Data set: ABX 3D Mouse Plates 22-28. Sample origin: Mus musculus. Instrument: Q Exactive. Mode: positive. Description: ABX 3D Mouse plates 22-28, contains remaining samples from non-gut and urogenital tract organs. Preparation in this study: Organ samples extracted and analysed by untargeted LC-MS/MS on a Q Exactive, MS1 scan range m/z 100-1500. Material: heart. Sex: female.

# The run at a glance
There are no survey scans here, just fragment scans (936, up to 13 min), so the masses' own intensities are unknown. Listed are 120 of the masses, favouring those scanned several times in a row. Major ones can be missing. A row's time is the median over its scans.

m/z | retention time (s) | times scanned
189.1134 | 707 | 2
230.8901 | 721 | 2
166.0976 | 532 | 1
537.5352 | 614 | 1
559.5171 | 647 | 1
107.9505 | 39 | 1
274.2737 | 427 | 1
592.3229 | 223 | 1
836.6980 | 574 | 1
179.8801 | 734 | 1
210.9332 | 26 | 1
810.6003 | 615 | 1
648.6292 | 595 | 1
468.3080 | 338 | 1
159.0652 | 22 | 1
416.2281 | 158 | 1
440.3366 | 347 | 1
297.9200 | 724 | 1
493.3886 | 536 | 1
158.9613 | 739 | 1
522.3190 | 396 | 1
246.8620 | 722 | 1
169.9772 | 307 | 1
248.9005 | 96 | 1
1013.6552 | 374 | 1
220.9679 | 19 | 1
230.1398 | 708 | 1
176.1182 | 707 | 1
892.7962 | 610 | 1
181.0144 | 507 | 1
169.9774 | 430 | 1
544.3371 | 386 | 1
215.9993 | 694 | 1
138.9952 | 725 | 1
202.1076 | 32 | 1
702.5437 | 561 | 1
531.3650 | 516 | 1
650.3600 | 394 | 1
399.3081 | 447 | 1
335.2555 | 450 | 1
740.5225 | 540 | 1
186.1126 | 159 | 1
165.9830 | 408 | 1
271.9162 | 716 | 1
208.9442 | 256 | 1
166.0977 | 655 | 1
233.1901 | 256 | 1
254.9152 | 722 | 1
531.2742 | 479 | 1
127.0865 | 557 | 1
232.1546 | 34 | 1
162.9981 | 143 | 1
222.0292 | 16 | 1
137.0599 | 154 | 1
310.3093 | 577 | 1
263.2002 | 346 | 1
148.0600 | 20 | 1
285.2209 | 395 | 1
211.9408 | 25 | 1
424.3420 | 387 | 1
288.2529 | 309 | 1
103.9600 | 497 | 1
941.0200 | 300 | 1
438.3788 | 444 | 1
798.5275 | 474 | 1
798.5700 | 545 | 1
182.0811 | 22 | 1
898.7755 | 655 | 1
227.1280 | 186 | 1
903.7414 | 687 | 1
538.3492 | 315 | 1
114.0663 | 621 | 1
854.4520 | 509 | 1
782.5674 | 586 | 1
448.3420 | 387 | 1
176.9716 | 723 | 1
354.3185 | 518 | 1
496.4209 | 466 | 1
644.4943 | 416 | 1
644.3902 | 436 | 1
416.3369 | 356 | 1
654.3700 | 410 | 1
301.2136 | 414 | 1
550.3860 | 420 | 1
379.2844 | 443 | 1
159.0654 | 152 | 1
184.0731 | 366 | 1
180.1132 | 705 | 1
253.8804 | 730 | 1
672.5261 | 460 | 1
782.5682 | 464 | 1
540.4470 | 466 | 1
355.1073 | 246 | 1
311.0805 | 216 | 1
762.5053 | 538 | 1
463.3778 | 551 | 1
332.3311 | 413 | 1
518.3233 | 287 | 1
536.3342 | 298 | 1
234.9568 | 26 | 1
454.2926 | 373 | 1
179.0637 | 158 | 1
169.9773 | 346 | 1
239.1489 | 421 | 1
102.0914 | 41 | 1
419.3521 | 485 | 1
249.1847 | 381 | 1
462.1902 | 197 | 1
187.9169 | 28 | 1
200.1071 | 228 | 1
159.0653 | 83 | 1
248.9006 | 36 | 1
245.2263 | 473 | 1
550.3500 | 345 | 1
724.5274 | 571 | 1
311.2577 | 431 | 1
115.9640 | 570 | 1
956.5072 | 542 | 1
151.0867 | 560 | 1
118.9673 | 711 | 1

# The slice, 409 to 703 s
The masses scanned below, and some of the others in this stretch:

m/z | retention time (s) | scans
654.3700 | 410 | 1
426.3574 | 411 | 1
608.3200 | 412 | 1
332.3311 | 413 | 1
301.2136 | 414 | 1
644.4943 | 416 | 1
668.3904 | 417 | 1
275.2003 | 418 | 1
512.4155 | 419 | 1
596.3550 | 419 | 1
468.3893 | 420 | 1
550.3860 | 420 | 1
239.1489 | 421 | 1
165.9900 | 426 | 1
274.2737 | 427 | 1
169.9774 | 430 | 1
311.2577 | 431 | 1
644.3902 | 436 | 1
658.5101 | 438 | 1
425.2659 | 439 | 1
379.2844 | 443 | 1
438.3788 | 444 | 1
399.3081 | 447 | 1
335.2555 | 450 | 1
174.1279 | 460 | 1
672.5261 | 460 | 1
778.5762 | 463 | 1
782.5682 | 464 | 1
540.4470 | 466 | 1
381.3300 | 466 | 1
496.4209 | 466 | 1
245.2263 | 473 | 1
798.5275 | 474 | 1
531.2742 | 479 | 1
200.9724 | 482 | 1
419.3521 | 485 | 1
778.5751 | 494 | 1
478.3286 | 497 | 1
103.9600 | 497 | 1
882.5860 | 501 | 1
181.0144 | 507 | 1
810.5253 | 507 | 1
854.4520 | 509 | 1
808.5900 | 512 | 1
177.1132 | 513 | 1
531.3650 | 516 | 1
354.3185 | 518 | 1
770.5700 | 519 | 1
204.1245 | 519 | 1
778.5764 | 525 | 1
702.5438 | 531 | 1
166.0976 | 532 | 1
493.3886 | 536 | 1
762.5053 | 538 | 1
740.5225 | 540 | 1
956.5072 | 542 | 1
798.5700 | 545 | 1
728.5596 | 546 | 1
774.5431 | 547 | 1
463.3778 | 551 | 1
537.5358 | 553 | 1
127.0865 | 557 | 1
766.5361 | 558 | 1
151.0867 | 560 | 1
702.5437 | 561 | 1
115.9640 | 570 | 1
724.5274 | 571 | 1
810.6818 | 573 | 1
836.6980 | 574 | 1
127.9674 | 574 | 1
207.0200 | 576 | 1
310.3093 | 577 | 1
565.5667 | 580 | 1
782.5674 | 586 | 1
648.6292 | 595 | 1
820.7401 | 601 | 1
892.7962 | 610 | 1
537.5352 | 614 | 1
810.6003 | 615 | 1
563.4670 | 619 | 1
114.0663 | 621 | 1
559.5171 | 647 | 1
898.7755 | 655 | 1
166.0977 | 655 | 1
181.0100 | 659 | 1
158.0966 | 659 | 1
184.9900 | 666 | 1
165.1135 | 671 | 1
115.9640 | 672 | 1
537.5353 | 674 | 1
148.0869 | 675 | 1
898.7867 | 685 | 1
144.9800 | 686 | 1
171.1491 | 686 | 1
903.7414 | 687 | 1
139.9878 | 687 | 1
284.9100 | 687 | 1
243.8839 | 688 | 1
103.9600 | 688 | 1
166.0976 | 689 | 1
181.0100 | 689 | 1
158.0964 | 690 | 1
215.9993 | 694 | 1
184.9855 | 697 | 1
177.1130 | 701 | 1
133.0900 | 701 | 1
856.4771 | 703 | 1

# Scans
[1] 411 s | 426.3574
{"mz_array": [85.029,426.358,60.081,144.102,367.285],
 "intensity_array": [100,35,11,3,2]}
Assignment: The ion is C25H48NO4+. Estimated probability 1.00.
Assigned peaks:
60.081 C3H10N+
85.029 C4H5O2+
426.358 precursor

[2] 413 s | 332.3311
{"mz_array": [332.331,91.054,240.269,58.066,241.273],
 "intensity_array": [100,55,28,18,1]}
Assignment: The ion is C23H42N+. Estimated probability 1.00. Class: Benzene and substituted derivatives.
Assigned peaks:
58.066 C3H8N+
91.054 C7H7+
240.269 C16H34N+ (loss of C7H8)
332.331 precursor

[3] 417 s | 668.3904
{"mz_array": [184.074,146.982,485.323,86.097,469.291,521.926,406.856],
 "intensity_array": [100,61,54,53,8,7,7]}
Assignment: The ion is C33H60NNaO9P+. Estimated probability 0.93. Class: Glycerophospholipids.
Assigned peaks:
86.097 C5H12N+
146.982 C2H5NaO4P+

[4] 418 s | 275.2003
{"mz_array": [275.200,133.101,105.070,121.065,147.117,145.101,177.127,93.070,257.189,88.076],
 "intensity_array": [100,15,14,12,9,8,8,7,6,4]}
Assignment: The ion is C18H27O2+. Estimated probability 1.00. Class: Fatty Acyls.
Assigned peaks:
93.070 C7H9+
105.070 C8H9+
121.065 C8H9O+
133.101 C10H13+
145.101 C11H13+
147.117 C11H15+
177.127 C12H17O+ (loss of C6H10O)
275.200 precursor
Structure candidates for C18H28O3 [M+H-H2O]+, most likely first:
FA 18:4+1O, CCC=CCC1C(=O)C=CC1CCCCCCCC(=O)O, p=0.12
10-OPDA, CCC=CCC1C=CC(=O)C1CCCCCCCC(=O)O, p=0.03
something else, p=0.85

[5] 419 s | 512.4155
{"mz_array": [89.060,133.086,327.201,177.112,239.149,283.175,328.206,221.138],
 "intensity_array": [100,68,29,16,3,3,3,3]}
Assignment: C26H58NO8+; most likely C26H54O8 as [M+NH4]+. No structure assigned. Estimated probability 0.96. Class: Organooxygen compounds.
Assigned peaks:
89.060 C4H9O2+
133.086 C6H13O3+
177.112 C8H17O4+
327.201 C14H31O8+

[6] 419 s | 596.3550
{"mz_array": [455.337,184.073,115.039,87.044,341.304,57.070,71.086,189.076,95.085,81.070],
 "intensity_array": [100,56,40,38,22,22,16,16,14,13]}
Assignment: The ion is C28H55NO10P+. Estimated probability 1.00.
Assigned peaks:
57.070 C4H9+
71.086 C5H11+
81.070 C6H9+
87.044 C4H7O2+
95.085 C7H11+
115.039 C5H7O3+
184.073 C5H15NO4P+
189.076 C8H13O5+
341.304 C21H41O3+
455.337 C26H47O6+

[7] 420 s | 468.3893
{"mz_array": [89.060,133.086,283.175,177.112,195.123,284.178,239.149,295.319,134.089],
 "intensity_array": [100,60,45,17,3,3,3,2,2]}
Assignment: C24H54NO7+; most likely C24H50O7 as [M+NH4]+. No structure assigned. Estimated probability 0.90. Class: Organooxygen compounds.
Assigned peaks:
283.175 C12H27O7+
Structure candidates for C24H50O7 [M+NH4]+, most likely first:
Hexaethylene glycol monododecyl ether, CCCCCCCCCCCCOCCOCCOCCOCCOCCOCCO, p=0.15
CCCCCCCCCCC(C)OCCOCCOCCOCCOCCOCCO (in silico), p=0.05
CCCCCCCC(CCCC)OCCOCCOCCOCCOCCOCCO, p=0.04
something else, p=0.76

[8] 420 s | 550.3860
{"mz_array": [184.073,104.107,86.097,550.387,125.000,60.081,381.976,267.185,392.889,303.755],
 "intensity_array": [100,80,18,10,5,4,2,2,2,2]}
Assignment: lysophosphatidylcholine; LPC 20:1; C28H56NO7P; [M+H]+.
Assigned peaks:
86.097 C5H12N+
104.107 C5H14NO+
125.000 C2H6O4P+
184.073 C5H15NO4P+
550.387 precursor

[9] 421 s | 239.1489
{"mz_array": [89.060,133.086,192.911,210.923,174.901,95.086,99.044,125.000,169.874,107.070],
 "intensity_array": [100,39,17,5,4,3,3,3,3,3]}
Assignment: The ion is C10H23O6+. Estimated probability 1.00. Class: Organooxygen compounds. Possibly formed in the source.
Assigned peaks:
89.060 C4H9O2+
133.086 C6H13O3+

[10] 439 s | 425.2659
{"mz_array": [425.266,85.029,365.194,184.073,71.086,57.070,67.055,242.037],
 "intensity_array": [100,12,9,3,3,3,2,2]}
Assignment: The ion is C25H38NaO4+. This ion alone may not settle the call. Estimated probability 0.95.
Assigned peaks:
57.070 C4H9+
67.055 C5H7+
71.086 C5H11+
85.029 C4H5O2+
425.266 precursor

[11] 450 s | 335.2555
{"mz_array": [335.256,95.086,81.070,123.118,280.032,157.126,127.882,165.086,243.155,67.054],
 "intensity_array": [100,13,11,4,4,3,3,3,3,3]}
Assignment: The ion is C19H36NaO3+. This ion alone may not settle the call. Estimated probability 0.97.
Assigned peaks:
67.054 C5H7+
81.070 C6H9+
95.086 C7H11+
123.118 C9H15+
335.256 precursor

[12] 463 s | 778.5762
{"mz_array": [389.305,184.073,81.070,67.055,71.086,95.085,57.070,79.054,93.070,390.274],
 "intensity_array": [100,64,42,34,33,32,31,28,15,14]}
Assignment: Formula only (level 4): ion C45H81NO7P+; adduct uncertain.
Assigned peaks:
57.070 C4H9+
67.055 C5H7+
71.086 C5H11+
79.054 C6H7+
81.070 C6H9+
93.070 C7H9+
95.085 C7H11+
184.073 C5H15NO4P+
389.305 C25H41O3+

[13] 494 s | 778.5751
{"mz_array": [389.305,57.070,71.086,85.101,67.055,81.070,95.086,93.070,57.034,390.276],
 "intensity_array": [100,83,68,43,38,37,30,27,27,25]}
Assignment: The ion is C45H81NO7P+. Estimated probability 0.92. Class: Glycerophospholipids.
Assigned peaks:
57.034 C3H5O+
57.070 C4H9+
67.055 C5H7+
71.086 C5H11+
81.070 C6H9+
85.101 C6H13+
93.070 C7H9+
95.086 C7H11+
389.305 C25H41O3+
390.276 C24H38O4+•

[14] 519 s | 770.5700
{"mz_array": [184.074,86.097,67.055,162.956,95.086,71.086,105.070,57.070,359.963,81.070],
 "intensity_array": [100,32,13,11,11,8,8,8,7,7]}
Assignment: Ion formula probably C43H81NO8P+. Estimated probability 0.90.
Assigned peaks:
57.070 C4H9+
67.055 C5H7+
71.086 C5H11+
81.070 C6H9+
86.097 C5H12N+
95.086 C7H11+
105.070 C8H9+
184.074 C5H15NO4P+

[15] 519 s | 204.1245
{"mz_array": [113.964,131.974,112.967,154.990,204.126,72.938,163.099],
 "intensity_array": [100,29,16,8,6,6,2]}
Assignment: Ion formula probably C10H14N5+. This spectrum alone may not be enough to confirm it. Some main peaks are unassigned, so the spectrum may be mixed.

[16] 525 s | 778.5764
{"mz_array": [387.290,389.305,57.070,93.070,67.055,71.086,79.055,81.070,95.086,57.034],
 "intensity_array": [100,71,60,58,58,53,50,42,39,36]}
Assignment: C45H81NO7P+; most likely C45H80NO7P as [M+H]+. No structure assigned. Estimated probability 0.95.
Assigned peaks:
57.034 C3H5O+
57.070 C4H9+
67.055 C5H7+
71.086 C5H11+
79.055 C6H7+
81.070 C6H9+
93.070 C7H9+
95.086 C7H11+
387.290 C25H39O3+
389.305 C25H41O3+

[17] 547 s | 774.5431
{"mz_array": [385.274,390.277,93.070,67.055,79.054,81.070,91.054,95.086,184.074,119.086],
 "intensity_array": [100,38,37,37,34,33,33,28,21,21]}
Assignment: Tentative: PE O-40:8 (C45H76NO7P, [M+H]+). (ether phosphatidylethanolamine).
Assigned peaks:
91.054 C7H7+
93.070 C7H9+
95.086 C7H11+
119.086 C9H11+
184.074 C5H15NO4P+
385.274 C25H37O3+
390.277 C20H41NO4P+

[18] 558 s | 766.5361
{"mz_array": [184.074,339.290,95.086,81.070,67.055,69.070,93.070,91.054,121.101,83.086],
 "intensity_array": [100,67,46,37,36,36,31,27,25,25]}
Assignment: The ion is C43H77NO8P+. Estimated probability 0.93.
Assigned peaks:
67.055 C5H7+
69.070 C5H9+
81.070 C6H9+
83.086 C6H11+
91.054 C7H7+
93.070 C7H9+
95.086 C7H11+
121.101 C9H13+
184.074 C5H15NO4P+
339.290 C21H39O3+

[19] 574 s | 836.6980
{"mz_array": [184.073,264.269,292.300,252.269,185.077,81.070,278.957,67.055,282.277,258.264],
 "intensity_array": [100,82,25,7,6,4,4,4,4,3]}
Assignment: [M+H]+ of HexCer 44:3;O2, C50H93NO8 (rule-based lipid annotation). Sum composition; the individual chains are not resolved.
Assigned peaks:
252.269 C17H34N+
264.269 C18H34N+
292.300 C20H38N+

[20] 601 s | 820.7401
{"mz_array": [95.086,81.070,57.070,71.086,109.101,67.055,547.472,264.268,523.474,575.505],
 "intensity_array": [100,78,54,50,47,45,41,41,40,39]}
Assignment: The ion is C51H98NO6+. Estimated probability 1.00.
Assigned peaks:
57.070 C4H9+
67.055 C5H7+
71.086 C5H11+
81.070 C6H9+
95.086 C7H11+
109.101 C8H13+
264.268 C18H34N+
523.474 C33H63O4+
547.472 C35H63O4+
575.505 C37H67O4+

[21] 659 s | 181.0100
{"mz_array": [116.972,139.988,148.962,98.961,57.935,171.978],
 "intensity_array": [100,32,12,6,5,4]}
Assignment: Reads as inorganic or metal-containing ion. Estimated probability 0.80.

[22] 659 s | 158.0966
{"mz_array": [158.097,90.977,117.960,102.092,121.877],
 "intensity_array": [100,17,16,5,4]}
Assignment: Reads as inorganic or metal-containing ion. This scan alone may not settle the call. Estimated probability 0.78.

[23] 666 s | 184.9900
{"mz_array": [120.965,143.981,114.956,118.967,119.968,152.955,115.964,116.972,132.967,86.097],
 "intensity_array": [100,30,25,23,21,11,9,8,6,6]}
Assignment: Reads as inorganic or metal-containing ion. Estimated probability 0.80.

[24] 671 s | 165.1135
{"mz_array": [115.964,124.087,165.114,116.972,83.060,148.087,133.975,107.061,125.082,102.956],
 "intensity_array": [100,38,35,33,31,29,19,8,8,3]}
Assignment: Ion formula probably C8H13N4+. Some main peaks are unassigned, so the spectrum may be mixed.

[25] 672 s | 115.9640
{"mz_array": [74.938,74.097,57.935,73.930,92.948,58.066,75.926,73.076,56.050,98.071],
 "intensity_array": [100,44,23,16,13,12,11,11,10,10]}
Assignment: Reads as inorganic or metal-containing ion. Estimated probability 0.80.

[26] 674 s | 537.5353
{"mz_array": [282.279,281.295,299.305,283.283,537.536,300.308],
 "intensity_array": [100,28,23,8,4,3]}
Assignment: [M+H]+ of C34H68N2O2; a weak lead is N-[2-(hexadecanoylamino)ethyl]hexadecanamide, CCCCCCCCCCCCCCCC(=O)NCCNC(=O)CCCCCCCCCCCCCCC or something close to it. Estimated probability 0.68. Class: Fatty Acyls.
Assigned peaks:
281.295 C18H37N2+
282.279 C18H36NO+
299.305 C18H39N2O+
537.536 precursor

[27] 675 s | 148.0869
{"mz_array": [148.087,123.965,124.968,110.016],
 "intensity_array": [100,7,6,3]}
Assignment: The ion is C8H10N3+. This scan alone may not settle the call.

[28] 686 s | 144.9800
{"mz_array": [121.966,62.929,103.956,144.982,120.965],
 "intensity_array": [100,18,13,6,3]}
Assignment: Reads as inorganic or metal-containing ion. This scan alone may not settle the call. Estimated probability 0.78.

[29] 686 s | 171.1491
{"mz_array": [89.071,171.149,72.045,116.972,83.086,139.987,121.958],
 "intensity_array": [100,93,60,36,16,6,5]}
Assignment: [M+H]+ of C9H18N2O; best candidate, uncertain: 3-Cyclohexyl-1,1-dimethylurea, CN(C)C(=O)NC1CCCCC1. Estimated probability 0.57.
Assigned peaks:
72.045 C3H6NO+ (loss of C6H13N)
83.086 C6H11+ (loss of C3H8N2O)
89.071 C3H9N2O+ (loss of C6H10)
171.149 precursor
Structure candidates for C9H18N2O [M+H]+, most likely first:
3-Cyclohexyl-1,1-dimethylurea, CN(C)C(=O)NC1CCCCC1, p=0.57
something else, p=0.43

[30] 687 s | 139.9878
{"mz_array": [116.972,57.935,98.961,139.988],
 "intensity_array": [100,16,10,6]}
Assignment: Reads as inorganic or metal-containing ion. Estimated probability 0.80.

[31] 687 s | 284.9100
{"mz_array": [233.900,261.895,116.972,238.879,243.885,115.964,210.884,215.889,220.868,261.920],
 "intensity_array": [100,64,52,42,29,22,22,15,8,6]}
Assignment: Reads as inorganic or metal-containing ion. Estimated probability 0.80.

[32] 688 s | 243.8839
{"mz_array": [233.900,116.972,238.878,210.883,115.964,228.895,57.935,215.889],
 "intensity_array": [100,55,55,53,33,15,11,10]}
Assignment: Reads as inorganic or metal-containing ion. Estimated probability 0.80.

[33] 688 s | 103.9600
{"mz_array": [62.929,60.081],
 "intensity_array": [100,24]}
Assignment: Reads as inorganic or metal-containing ion. This scan alone may not settle the call. Estimated probability 0.78.

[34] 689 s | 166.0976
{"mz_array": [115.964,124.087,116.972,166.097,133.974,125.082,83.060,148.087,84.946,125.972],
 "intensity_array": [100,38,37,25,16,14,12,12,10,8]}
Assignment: The ion is C8H12N3O+. This scan alone may not settle the call. Some main peaks are unassigned, so the spectrum may be mixed.

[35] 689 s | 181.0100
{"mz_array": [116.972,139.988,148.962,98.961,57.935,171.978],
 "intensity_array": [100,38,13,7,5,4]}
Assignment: Reads as inorganic or metal-containing ion. Estimated probability 0.80.

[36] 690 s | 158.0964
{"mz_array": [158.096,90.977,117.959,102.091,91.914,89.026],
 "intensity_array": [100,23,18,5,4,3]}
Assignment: Reads as inorganic or metal-containing ion. This scan alone may not settle the call. Estimated probability 0.78.

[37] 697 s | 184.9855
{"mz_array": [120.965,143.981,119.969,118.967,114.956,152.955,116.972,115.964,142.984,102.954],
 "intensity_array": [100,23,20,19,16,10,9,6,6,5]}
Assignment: Reads as inorganic or metal-containing ion. Estimated probability 0.80.

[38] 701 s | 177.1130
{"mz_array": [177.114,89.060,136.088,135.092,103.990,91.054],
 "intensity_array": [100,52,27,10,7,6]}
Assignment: Ion formula probably C9H13N4+. This scan alone may not settle the call.

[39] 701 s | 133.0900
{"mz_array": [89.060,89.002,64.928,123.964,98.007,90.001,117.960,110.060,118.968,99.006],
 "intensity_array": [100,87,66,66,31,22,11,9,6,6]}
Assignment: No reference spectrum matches. No formula scored well.

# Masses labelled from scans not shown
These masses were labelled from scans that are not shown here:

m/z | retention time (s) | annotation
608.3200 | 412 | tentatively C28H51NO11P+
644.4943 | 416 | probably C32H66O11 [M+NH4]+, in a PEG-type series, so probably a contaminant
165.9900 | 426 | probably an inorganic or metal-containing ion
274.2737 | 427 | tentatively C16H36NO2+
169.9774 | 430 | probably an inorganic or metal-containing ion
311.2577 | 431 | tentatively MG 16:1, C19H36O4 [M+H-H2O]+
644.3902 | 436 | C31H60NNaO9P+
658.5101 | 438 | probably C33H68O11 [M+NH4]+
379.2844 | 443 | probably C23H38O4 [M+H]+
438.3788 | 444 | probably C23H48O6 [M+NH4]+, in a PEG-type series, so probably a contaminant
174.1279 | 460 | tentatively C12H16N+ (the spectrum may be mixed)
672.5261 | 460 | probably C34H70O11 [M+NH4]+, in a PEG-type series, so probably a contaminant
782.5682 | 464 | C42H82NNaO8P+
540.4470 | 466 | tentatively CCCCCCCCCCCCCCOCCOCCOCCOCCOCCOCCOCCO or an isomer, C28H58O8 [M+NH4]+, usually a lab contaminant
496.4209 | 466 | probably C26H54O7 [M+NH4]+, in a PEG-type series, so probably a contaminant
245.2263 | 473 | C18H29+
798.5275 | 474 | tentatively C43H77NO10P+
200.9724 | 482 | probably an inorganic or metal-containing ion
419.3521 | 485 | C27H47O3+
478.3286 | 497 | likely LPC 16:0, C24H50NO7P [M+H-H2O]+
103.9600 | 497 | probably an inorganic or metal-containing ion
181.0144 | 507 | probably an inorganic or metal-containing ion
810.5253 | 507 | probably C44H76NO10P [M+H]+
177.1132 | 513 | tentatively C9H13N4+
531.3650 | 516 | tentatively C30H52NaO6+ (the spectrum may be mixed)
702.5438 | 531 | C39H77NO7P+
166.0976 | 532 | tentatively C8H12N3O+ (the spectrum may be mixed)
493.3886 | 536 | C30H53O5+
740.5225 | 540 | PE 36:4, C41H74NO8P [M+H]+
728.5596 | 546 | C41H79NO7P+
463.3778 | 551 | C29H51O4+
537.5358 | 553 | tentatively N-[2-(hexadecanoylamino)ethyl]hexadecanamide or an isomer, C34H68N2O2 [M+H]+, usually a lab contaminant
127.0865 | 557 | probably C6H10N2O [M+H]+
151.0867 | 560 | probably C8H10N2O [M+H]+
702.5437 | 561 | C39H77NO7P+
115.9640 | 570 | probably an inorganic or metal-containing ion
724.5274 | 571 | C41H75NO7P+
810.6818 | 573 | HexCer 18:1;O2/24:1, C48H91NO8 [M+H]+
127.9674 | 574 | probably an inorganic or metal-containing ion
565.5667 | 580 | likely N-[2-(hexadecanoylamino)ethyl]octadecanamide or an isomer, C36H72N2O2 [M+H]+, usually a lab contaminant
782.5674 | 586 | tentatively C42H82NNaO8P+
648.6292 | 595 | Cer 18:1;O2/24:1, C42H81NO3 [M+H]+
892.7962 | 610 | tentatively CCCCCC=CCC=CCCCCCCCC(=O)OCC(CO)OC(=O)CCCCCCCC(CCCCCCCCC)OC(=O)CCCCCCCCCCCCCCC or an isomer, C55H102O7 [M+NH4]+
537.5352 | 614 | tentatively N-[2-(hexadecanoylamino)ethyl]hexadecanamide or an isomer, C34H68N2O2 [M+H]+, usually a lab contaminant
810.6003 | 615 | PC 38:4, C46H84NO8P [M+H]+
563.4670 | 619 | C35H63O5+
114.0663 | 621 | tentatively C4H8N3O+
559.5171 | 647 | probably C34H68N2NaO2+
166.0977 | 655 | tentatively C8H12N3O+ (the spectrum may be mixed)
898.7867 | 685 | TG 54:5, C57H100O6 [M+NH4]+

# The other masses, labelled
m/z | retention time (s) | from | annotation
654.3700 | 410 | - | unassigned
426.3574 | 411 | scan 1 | C25H48NO4+
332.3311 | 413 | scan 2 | C23H42N+
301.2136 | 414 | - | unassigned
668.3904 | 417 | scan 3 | C33H60NNaO9P+
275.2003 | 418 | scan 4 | C18H27O2+
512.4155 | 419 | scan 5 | probably C26H54O8 [M+NH4]+, in a PEG-type series, so probably a contaminant
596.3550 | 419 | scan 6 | C28H55NO10P+
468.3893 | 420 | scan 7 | probably C24H50O7 [M+NH4]+, in a PEG-type series, so probably a contaminant
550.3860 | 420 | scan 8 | LPC 20:1, C28H56NO7P [M+H]+
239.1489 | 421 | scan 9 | C10H23O6+
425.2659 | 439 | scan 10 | probably C25H38NaO4+
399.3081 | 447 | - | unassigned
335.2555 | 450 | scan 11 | probably C19H36NaO3+
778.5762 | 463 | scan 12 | C45H81NO7P+
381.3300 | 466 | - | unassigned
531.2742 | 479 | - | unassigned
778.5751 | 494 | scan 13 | C45H81NO7P+
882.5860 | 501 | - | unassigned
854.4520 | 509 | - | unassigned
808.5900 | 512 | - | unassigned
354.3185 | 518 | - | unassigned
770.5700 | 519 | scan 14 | tentatively C43H81NO8P+
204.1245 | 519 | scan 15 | tentatively C10H14N5+ (the spectrum may be mixed)
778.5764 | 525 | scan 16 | probably C45H80NO7P [M+H]+
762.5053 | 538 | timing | probably [M+Na]+ of the molecule that gives 740.5225 (PE 36:4)
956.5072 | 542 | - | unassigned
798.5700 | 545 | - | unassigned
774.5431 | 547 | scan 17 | tentatively PE O-40:8 or an isomer, C45H76NO7P [M+H]+
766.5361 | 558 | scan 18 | C43H77NO8P+
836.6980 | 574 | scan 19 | HexCer 44:3;O2, C50H93NO8 [M+H]+
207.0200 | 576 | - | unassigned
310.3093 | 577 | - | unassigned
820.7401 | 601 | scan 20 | C51H98NO6+
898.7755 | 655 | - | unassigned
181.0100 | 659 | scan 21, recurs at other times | probably an inorganic or metal-containing ion (perhaps background, or a peak's tail)
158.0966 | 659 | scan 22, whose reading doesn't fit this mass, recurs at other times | unassigned (perhaps background, or a peak's tail)
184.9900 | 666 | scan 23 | probably an inorganic or metal-containing ion
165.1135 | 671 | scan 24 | tentatively C8H13N4+ (the spectrum may be mixed)
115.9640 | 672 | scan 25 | probably an inorganic or metal-containing ion
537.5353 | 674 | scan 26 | tentatively N-[2-(hexadecanoylamino)ethyl]hexadecanamide or an isomer, C34H68N2O2 [M+H]+, usually a lab contaminant
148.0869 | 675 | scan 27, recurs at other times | probably C8H10N3+ (perhaps background, or a peak's tail)
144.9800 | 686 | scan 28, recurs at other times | probably an inorganic or metal-containing ion (perhaps background, or a peak's tail)
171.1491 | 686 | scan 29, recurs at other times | tentatively 3-Cyclohexyl-1,1-dimethylurea, C9H18N2O [M+H]+ (perhaps background, or a peak's tail)
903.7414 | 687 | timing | probably [M+Na]+ of the molecule that gives 898.7867 (TG 54:5)
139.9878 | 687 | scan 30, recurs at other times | probably an inorganic or metal-containing ion (perhaps background, or a peak's tail)
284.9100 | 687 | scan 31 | probably an inorganic or metal-containing ion
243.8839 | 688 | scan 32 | probably an inorganic or metal-containing ion
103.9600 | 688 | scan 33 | probably an inorganic or metal-containing ion
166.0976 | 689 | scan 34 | probably C8H12N3O+ (the spectrum may be mixed)
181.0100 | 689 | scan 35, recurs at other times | probably an inorganic or metal-containing ion (perhaps background, or a peak's tail)
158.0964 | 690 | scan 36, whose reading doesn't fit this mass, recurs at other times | unassigned (perhaps background, or a peak's tail)
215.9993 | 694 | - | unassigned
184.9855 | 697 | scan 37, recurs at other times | probably an inorganic or metal-containing ion (perhaps background, or a peak's tail)
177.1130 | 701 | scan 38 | tentatively C9H13N4+
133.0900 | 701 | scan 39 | unassigned
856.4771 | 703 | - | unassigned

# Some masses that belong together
- At 540 s, 2 masses probably come from one molecule, PE 36:4 (C41H74NO8P): 740.5225 [M+H]+ and 762.5053 [M+Na]+.
- At 685 s, 2 masses probably come from one molecule, TG 54:5 (C57H100O6): 898.7867 [M+NH4]+ and 903.7414 [M+Na]+.